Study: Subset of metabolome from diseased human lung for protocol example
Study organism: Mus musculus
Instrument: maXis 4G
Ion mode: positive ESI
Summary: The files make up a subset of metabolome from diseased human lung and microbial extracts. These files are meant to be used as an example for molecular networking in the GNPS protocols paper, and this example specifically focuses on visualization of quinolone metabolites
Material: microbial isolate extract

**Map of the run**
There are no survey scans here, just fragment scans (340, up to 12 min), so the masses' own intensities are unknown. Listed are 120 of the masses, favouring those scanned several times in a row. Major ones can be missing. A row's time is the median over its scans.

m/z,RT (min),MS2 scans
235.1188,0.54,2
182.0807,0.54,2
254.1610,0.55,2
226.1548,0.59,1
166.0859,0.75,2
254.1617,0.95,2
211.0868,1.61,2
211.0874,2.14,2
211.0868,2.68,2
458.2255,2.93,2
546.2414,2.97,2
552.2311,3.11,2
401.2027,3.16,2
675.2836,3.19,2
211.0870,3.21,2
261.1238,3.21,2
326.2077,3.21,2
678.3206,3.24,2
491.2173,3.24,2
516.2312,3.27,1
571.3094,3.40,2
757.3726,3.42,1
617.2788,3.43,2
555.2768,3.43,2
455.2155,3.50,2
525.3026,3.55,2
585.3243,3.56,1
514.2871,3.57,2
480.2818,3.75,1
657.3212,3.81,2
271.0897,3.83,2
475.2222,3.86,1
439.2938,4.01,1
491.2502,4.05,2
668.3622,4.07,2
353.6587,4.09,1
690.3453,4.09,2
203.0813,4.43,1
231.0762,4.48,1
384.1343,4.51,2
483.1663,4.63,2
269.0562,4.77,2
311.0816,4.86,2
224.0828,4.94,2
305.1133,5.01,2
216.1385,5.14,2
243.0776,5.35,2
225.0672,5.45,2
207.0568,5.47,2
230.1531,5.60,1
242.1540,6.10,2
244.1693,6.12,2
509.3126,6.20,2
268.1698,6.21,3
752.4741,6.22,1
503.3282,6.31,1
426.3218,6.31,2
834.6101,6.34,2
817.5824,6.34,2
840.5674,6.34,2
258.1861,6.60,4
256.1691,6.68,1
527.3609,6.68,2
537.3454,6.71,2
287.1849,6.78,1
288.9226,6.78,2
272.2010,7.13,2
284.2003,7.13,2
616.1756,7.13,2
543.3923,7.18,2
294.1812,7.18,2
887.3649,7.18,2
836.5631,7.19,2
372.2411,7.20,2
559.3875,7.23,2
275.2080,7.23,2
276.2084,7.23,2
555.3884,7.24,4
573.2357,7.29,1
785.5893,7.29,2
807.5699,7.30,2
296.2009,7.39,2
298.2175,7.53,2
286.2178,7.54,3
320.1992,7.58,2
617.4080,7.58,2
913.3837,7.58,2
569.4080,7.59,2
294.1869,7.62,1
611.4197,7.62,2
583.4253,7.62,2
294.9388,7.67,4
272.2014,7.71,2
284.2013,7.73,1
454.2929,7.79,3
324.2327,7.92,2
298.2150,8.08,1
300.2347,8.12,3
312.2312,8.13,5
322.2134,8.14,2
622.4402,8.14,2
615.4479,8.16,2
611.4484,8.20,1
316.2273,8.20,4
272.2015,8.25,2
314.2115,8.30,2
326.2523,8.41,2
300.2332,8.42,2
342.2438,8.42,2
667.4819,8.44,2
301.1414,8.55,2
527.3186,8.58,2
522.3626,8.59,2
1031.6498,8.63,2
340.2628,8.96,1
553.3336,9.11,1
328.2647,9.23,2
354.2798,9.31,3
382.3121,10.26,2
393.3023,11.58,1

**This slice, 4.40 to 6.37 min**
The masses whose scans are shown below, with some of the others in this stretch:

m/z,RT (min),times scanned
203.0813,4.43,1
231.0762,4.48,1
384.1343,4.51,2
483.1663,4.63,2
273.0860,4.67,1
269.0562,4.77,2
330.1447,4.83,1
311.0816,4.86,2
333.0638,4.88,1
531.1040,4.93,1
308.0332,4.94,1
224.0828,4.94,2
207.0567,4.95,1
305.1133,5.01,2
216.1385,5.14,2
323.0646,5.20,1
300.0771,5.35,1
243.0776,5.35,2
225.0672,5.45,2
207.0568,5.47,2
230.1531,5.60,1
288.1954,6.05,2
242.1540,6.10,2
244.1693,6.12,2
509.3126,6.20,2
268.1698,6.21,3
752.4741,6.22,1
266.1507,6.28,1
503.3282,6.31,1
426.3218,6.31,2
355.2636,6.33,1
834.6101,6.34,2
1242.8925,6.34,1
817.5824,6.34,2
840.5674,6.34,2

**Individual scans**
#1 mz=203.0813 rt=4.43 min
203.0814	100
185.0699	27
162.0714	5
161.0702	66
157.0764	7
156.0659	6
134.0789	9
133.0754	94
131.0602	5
The ion is C11H11N2O2+.
Peaks:
203.0814 precursor
185.0699 C11H9N2O+
161.0702 C9H9N2O+
157.0764 C10H9N2+
133.0754 C8H9N2+
131.0602 C8H7N2+

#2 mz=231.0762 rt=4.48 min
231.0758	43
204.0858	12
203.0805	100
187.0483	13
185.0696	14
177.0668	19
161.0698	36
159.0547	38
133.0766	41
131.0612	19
The ion is C12H11N2O3+.
Peaks:
231.0758 precursor
203.0805 C11H11N2O2+
187.0483 C10H7N2O2+
185.0696 C11H9N2O+
177.0668 C9H9N2O2+
161.0698 C9H9N2O+
159.0547 C9H7N2O+
133.0766 C8H9N2+
131.0612 C8H7N2+

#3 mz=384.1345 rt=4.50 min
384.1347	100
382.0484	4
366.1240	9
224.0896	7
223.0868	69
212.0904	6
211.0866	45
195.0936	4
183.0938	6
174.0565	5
Precursor loses H2O to 366.1240. Ranked ion formulas (unconfirmed): C14H28NO7P2+ 0.21; C19H24NNaO4P+ 0.10.

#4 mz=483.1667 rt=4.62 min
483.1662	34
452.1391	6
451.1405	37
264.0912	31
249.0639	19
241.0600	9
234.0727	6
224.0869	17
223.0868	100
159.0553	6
Tentative composition C27H23N4O5+.
Peaks:
483.1662 precursor
451.1405 C26H19N4O4+
241.0600 C13H9N2O3+
223.0868 C14H11N2O+
159.0553 C9H7N2O+

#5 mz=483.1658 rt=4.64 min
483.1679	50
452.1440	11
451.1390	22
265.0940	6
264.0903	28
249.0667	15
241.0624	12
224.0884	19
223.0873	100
C27H24N4O6, seen as [M+H-H2O]+; assigned to Cc1nc2ccc3ccc(CNc4ccc5c(c4)CN(C(CCC(=O)O)C(=O)O)C5=O)cc3c2c(=O)[nH]1.
Peaks:
483.1679 precursor
451.1390 C26H19N4O4+
223.0873 C14H11N2O+ (piece *Cc1ccc2ccc3nc(C)[nH]c(=O)c3c2c1)

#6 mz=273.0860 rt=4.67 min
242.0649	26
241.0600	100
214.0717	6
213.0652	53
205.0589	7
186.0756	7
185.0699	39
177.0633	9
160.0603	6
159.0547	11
Precursor loses CH4O to 241.0600, C2H4O2 to 213.0652.

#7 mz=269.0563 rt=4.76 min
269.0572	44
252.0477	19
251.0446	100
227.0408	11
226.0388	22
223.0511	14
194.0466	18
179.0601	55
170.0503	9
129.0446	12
[M+H]+ of C14H8N2O4; best candidate, uncertain: Phenazine-1,6-dicarboxylic acid, O=C(O)c1cccc2nc3c(C(=O)O)cccc3nc12. Class: Diazanaphthalenes.
Peaks:
269.0572 precursor
223.0511 C13H7N2O2+
179.0601 C12H7N2+
129.0446 C8H5N2+
Candidates for C14H8N2O4 [M+H]+, with the chance of each:
65% Phenazine-1,6-dicarboxylic acid, O=C(O)c1cccc2nc3c(C(=O)O)cccc3nc12
3% 6-formyloxyphenazine-1-carboxylic acid, O=COc1cccc2nc3c(C(=O)O)cccc3nc12
32% not listed

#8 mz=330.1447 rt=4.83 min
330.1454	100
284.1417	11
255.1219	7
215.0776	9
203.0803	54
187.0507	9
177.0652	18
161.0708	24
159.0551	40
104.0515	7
Likely formula C17H19N3O4 ([M+H]+, ion C17H20N3O4+).
Peaks:
330.1454 precursor
203.0803 C11H11N2O2+
187.0507 C10H7N2O2+
177.0652 C9H9N2O2+
161.0708 C9H9N2O+
159.0551 C9H7N2O+

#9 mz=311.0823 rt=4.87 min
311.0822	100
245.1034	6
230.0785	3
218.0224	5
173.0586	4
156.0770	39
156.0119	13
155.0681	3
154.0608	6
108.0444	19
[M+H]+ of C12H14N4O4S, probably Sulfadimethoxine, COc1cc(NS(=O)(=O)c2ccc(N)cc2)nc(OC)n1. Class: Benzene and substituted derivatives.
Peaks:
311.0822 precursor
245.1034 C12H13N4O2+
218.0224 C6H8N3O4S+ (piece *S(=O)(=O)Nc1cc(OC)nc(OC)n1)
156.0770 C6H10N3O2+ (piece *Nc1cc(OC)nc(OC)n1)
156.0119 C6H6NO2S+ (piece *S(=O)(=O)c1ccc(N)cc1)
154.0608 C6H8N3O2+ (piece *Nc1cc(OC)nc(OC)n1)
108.0444 C6H6NO+
Candidates for C12H14N4O4S [M+H]+, with the chance of each:
78% Sulfadimethoxine, COc1cc(NS(=O)(=O)c2ccc(N)cc2)nc(OC)n1
9% sulphamoprine, COc1cc(OC)nc(NS(=O)(=O)c2ccc(N)cc2)n1
5% Sulfadoxine, COc1ncnc(NS(=O)(=O)c2ccc(N)cc2)c1OC
8% not listed

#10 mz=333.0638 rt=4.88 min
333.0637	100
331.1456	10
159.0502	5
Appears at about the same time as scan 9, and together they fit one molecule, C12H14N4O4S, as [M+H]+ there and [M+Na]+ here. That would make the ion C12H14N4NaO4S+.

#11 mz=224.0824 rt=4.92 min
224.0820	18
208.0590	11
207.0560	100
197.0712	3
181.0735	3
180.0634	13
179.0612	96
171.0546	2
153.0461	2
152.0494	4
Neutral formula C13H9N3O ([M+H]+); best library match phenazine-1-carboxamide, SMILES c1cccc2nc3c(C(N)=O)cccc3nc12. Regioisomers cannot be ruled out by MS2.
Peaks:
224.0820 precursor
207.0560 C13H7N2O+
197.0712 C12H9N2O+
179.0612 C12H7N2+
171.0546 C10H7N2O+
152.0494 C11H6N+

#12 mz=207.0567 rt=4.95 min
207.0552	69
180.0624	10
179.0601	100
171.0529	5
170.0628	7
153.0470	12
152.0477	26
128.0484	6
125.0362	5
Elutes with scan 11, and the two masses fit one molecule, C13H9N3O, as [M+H]+ there and [M+H-NH3]+ here. That would make the ion C13H7N2O+.
Peaks:
207.0552 precursor
179.0601 C12H7N2+
152.0477 C11H6N+

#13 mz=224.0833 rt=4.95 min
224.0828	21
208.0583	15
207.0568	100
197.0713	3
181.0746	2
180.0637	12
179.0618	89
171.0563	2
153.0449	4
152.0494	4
[M+H]+ of phenazine-1-carboxamide (C13H9N3O); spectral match. NC(=O)c1cccc2nc3ccccc3nc12.
Peaks:
224.0828 precursor
207.0568 C13H7N2O+
197.0713 C12H9N2O+
179.0618 C12H7N2+
171.0563 C10H7N2O+
152.0494 C11H6N+

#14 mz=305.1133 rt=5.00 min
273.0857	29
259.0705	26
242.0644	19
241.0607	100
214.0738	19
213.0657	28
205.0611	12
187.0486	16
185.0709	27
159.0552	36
Likely formula C15H16N2O5 ([M+H]+, ion C15H17N2O5+).
Peaks:
273.0857 C14H13N2O4+
259.0705 C13H11N2O4+
241.0607 C13H9N2O3+
213.0657 C12H9N2O2+
205.0611 C10H9N2O3+
187.0486 C10H7N2O2+
185.0709 C11H9N2O+
159.0552 C9H7N2O+

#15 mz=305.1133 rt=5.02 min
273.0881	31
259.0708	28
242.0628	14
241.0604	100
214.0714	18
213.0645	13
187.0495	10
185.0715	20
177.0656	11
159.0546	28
Likely formula C15H16N2O5 ([M+H]+, ion C15H17N2O5+).
Peaks:
273.0881 C14H13N2O4+
259.0708 C13H11N2O4+
241.0604 C13H9N2O3+
214.0714 C9H12NO5+
213.0645 C12H9N2O2+
187.0495 C10H7N2O2+
185.0715 C11H9N2O+
177.0656 C9H9N2O2+
159.0546 C9H7N2O+

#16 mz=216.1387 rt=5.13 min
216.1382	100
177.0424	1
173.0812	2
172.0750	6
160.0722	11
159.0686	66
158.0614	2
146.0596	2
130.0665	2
[M+H]+ of C14H17NO; best candidate, uncertain: Pseudane V, CCCCCc1cc(=O)c2ccccc2[nH]1. Class: Quinolines and derivatives.
Peaks:
216.1382 precursor
172.0750 C11H10NO+
Candidates for C14H17NO [M+H]+, with the chance of each:
55% Pseudane V, CCCCCc1cc(=O)c2ccccc2[nH]1
10% 2-isopentylquinoline-4-one, CC(C)CCc1cc(=O)c2ccccc2[nH]1
35% not listed

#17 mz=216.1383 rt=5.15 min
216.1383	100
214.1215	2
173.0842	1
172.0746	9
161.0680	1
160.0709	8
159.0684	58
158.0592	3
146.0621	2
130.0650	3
[M+H]+ of C14H17NO; best candidate, uncertain: Pseudane V, CCCCCc1cc(=O)c2ccccc2[nH]1. Class: Quinolines and derivatives.
Peaks:
216.1383 precursor
172.0746 C11H10NO+
158.0592 C10H8NO+
130.0650 C9H8N+
Candidates for C14H17NO [M+H]+, with the chance of each:
55% Pseudane V, CCCCCc1cc(=O)c2ccccc2[nH]1
10% 2-isopentylquinoline-4-one, CC(C)CCc1cc(=O)c2ccccc2[nH]1
35% not listed

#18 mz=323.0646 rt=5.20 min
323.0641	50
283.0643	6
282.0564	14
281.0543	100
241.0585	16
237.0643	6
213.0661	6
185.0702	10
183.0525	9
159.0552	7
Likely formula C15H12N2O5 ([M+Na]+, ion C15H12N2NaO5+).
Peaks:
323.0641 precursor
213.0661 C12H9N2O2+
185.0702 C11H9N2O+
183.0525 C9H8N2NaO+
159.0552 C9H7N2O+

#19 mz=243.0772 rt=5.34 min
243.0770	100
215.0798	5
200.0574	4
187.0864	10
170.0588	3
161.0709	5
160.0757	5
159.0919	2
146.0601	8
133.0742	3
The ion is C13H11N2O3+.
Peaks:
243.0770 precursor
215.0798 C12H11N2O2+
187.0864 C11H11N2O+
170.0588 C11H8NO+
161.0709 C9H9N2O+
160.0757 C10H10NO+
159.0919 C10H11N2+
146.0601 C9H8NO+

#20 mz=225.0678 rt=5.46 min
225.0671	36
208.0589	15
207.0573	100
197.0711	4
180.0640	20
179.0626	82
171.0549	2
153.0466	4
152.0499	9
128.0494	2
Tentative composition C13H9N2O2+. This ion alone may not settle the call.

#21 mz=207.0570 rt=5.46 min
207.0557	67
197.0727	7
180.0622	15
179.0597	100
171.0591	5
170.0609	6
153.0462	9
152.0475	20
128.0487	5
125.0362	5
The ion is C13H7N2O+.
Peaks:
207.0557 precursor
179.0597 C12H7N2+
152.0475 C11H6N+

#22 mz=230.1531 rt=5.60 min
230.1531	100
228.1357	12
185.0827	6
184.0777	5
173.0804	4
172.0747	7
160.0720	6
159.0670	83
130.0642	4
Likely formula C15H19NO ([M+H]+, ion C15H20NO+).
Peaks:
230.1531 precursor
172.0747 C11H10NO+
130.0642 C9H8N+
Candidates for C15H19NO [M+H]+, with the chance of each:
19% 2-hexyl-1H-quinolin-4-one, CCCCCCc1cc(=O)c2ccccc2[nH]1 (in silico)
7% 2-(2,3-dimethylbutyl)quinoline-4-one, CC(C)C(C)Cc1cc(=O)c2ccccc2[nH]1
74% not listed

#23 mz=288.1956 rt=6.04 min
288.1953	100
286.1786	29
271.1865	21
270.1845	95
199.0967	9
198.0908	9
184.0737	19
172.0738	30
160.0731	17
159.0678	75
The ion is C18H26NO2+. Class: Quinolines and derivatives.
Peaks:
288.1953 precursor
270.1845 C18H24NO+
172.0738 C11H10NO+

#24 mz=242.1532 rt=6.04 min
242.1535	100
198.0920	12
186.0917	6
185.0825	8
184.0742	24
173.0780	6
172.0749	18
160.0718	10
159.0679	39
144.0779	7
Ranked ion formulas (unconfirmed): C16H20NO+ 0.89. Top candidate: [M+H]+ of C16H19NO. Under C16H20NO+: peaks explained: 198.0920 C13H12NO+, 186.0917 C12H12NO+, 172.0749 C11H10NO+.

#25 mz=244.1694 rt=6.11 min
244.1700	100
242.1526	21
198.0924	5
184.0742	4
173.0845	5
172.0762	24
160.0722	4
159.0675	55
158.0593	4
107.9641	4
C16H21NO, seen as [M+H]+; assigned to HHQ, CCCCCCCc1cc(=O)c2ccccc2[nH]1.
Peaks:
244.1700 precursor
172.0762 C11H10NO+ (piece *CCc1cc(=O)c2ccccc2[nH]1)
158.0593 C10H8NO+ (piece *Cc1cc(=O)c2ccccc2[nH]1)
Candidates for C16H21NO [M+H]+, with the chance of each:
96% HHQ, CCCCCCCc1cc(=O)c2ccccc2[nH]1
4% not listed

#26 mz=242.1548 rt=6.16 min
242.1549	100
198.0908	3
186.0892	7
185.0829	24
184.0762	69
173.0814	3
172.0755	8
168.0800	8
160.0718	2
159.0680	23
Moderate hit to 2-(hept-2-en-1-yl)quinolin-4(1H)-one, CCCCC=CCc1cc(=O)c2ccccc2[nH]1; C16H19NO as [M+H]+. The formula is firmer than the structure.
Peaks:
242.1549 precursor
198.0908 C13H12NO+
186.0892 C12H12NO+
184.0762 C12H10NO+
172.0755 C11H10NO+

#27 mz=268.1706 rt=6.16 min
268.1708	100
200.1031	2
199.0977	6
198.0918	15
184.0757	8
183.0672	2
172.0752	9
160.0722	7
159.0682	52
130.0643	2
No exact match. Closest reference: 2-(hept-2-en-1-yl)quinolin-4(1H)-one, CCCCC=CCc1cc(=O)c2ccccc2[nH]1 ([M+H]+ 242.1539), shifted by +26.0157 (+C2H2). So [M+H]+ of C18H21NO. Most simply C2H2 more (two carbons and a double bond), position undetermined. The scaffold is a hypothesis.
Peaks:
268.1708 precursor
198.0918 C13H12NO+
184.0757 C12H10NO+
172.0752 C11H10NO+
130.0643 C9H8N+

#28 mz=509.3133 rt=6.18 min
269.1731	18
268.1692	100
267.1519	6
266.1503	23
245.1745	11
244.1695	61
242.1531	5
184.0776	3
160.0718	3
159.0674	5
Elutes with scan 25, and the two masses fit one molecule, C16H21NO, as [M+H]+ there and [2M+Na]+ here. That would make the ion C32H42N2NaO2+.
Peaks:
266.1503 C16H21NNaO+
244.1695 C16H22NO+

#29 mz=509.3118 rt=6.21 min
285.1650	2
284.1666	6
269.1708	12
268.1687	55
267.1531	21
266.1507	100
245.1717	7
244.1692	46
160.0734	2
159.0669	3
Elutes with scan 25, and the two masses fit one molecule, C16H21NO, as [M+H]+ there and [2M+Na]+ here. So this ion is probably C32H42N2NaO2+.
Peaks:
284.1666 C18H22NO2+
244.1692 C16H22NO+

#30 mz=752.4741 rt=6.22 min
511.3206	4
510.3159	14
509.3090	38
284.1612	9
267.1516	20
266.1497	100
Ranked ion formulas (unconfirmed): C37H71NO12P+ 0.22.

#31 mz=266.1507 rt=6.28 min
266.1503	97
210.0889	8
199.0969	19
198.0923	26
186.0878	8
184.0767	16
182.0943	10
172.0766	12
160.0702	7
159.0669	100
Ranked ion formulas (unconfirmed): C13H20N3O3+ 0.83. Top candidate: [M+H]+ of C13H19N3O3. Under C13H20N3O3+: assigned product ions: 210.0889 C9H12N3O3+, 186.0878 C7H12N3O3+, 184.0767 C12H10NO+, 172.0766 C11H10NO+.

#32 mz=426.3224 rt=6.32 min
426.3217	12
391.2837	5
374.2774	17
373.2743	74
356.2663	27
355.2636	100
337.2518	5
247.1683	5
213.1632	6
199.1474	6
Neutral formula C24H40O5 ([M+NH4]+); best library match cholic acid, SMILES C12CC(O)C3(C)C(C(C)CCC(=O)O)CCC3C1C(O)CC1CC(O)CCC12C.
Peaks:
426.3217 precursor
391.2837 C24H39O4+
373.2743 C24H37O3+
355.2636 C24H35O2+
337.2518 C24H33O+
213.1632 C16H21+
199.1474 C15H19+

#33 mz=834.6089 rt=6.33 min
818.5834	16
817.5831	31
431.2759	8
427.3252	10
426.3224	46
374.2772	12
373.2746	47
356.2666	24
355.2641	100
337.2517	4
Comes out with scan 32, and together they fit one molecule, C24H40O5, as [M+NH4]+ there and [2M+NH4]+ here. The ion is then C48H84NO10+.
Peaks:
818.5834 C47H80NO10+
817.5831 C48H81O10+
426.3224 C24H44NO5+
373.2746 C24H37O3+
355.2641 C24H35O2+
337.2517 C24H33O+

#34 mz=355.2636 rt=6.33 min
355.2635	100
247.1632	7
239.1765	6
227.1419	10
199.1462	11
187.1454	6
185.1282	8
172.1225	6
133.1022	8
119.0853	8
The ion is C24H35O2+.
Peaks:
355.2635 precursor
239.1765 C18H23+
227.1419 C16H19O+
199.1462 C15H19+
133.1022 C10H13+
119.0853 C9H11+

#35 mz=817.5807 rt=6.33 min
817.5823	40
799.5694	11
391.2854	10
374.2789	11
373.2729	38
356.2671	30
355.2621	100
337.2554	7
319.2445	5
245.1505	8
Elutes with scan 32, and the two masses fit one molecule, C24H40O5, as [M+NH4]+ there and [2M+H]+ here. The ion is then C48H81O10+.
Peaks:
817.5823 precursor
799.5694 C48H79O9+
391.2854 C24H39O4+
373.2729 C24H37O3+
355.2621 C24H35O2+
337.2554 C17H37O6+
245.1505 C16H21O2+

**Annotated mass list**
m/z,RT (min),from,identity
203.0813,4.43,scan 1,C11H11N2O2+
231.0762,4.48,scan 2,C12H11N2O3+
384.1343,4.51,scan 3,unassigned
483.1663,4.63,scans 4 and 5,"Cc1nc2ccc3ccc(CNc4ccc5c(c4)CN(C(CCC(=O)O)C(=O)O)C5=O)cc3c2c(=O)[nH]1, C27H24N4O6 [M+H-H2O]+"
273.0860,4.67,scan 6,unassigned
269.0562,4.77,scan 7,"tentatively Phenazine-1,6-dicarboxylic acid, C14H8N2O4 [M+H]+"
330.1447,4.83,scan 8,probably C17H19N3O4 [M+H]+
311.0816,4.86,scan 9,"likely Sulfadimethoxine, C12H14N4O4S [M+H]+, often an added standard"
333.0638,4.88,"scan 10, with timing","probably [M+Na]+ of the molecule that gives 311.0816 (likely Sulfadimethoxine), often an added standard"
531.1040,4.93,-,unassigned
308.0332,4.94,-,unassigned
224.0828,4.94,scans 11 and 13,"putatively phenazine-1-carboxamide, C13H9N3O [M+H]+"
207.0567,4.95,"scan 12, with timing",probably [M+H-NH3]+ of the molecule that gives 224.0828 (putatively phenazine-1-carboxamide)
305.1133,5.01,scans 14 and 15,probably C15H16N2O5 [M+H]+
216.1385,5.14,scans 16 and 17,"tentatively Pseudane V, C14H17NO [M+H]+"
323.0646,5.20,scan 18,probably C15H12N2O5 [M+Na]+
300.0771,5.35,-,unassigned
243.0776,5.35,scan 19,C13H11N2O3+
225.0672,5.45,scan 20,tentatively C13H9N2O2+
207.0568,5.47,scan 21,C13H7N2O+
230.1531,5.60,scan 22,probably C15H19NO [M+H]+
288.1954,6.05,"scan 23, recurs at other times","C18H26NO2+ (perhaps background, or a peak's tail)"
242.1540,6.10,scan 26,"tentatively 2-(hept-2-en-1-yl)quinolin-4(1H)-one or an isomer, C16H19NO [M+H]+"
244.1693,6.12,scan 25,"HHQ, C16H21NO [M+H]+"
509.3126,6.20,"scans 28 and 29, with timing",probably [2M+Na]+ of the molecule that gives 244.1693 (HHQ)
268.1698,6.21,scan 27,probably C18H21NO [M+H]+
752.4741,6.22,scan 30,unassigned
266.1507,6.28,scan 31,unassigned
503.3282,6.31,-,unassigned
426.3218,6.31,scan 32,"putatively cholic acid, C24H40O5 [M+NH4]+"
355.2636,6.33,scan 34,C24H35O2+
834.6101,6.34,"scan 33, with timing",probably [2M+NH4]+ of the molecule that gives 426.3218 (putatively cholic acid)
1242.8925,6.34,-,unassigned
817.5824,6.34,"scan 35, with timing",probably [2M+H]+ of the molecule that gives 426.3218 (putatively cholic acid)
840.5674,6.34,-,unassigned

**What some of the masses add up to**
- At 4.86 min, 2 masses probably come from one molecule, likely Sulfadimethoxine (C12H14N4O4S), often an added standard: 311.0816 [M+H]+ and 333.0638 [M+Na]+.
- At 4.94 min, 2 masses probably come from one molecule, putatively phenazine-1-carboxamide (C13H9N3O): 224.0828 [M+H]+ and 207.0567 [M+H-NH3]+.
- At 6.12 min, 2 masses probably come from one molecule, HHQ (C16H21NO): 244.1693 [M+H]+ and 509.3126 [2M+Na]+.
- At 6.31 min, 3 masses probably come from one molecule, putatively cholic acid (C24H40O5): 426.3218 [M+NH4]+, 817.5824 [2M+H]+ and 834.6101 [2M+NH4]+.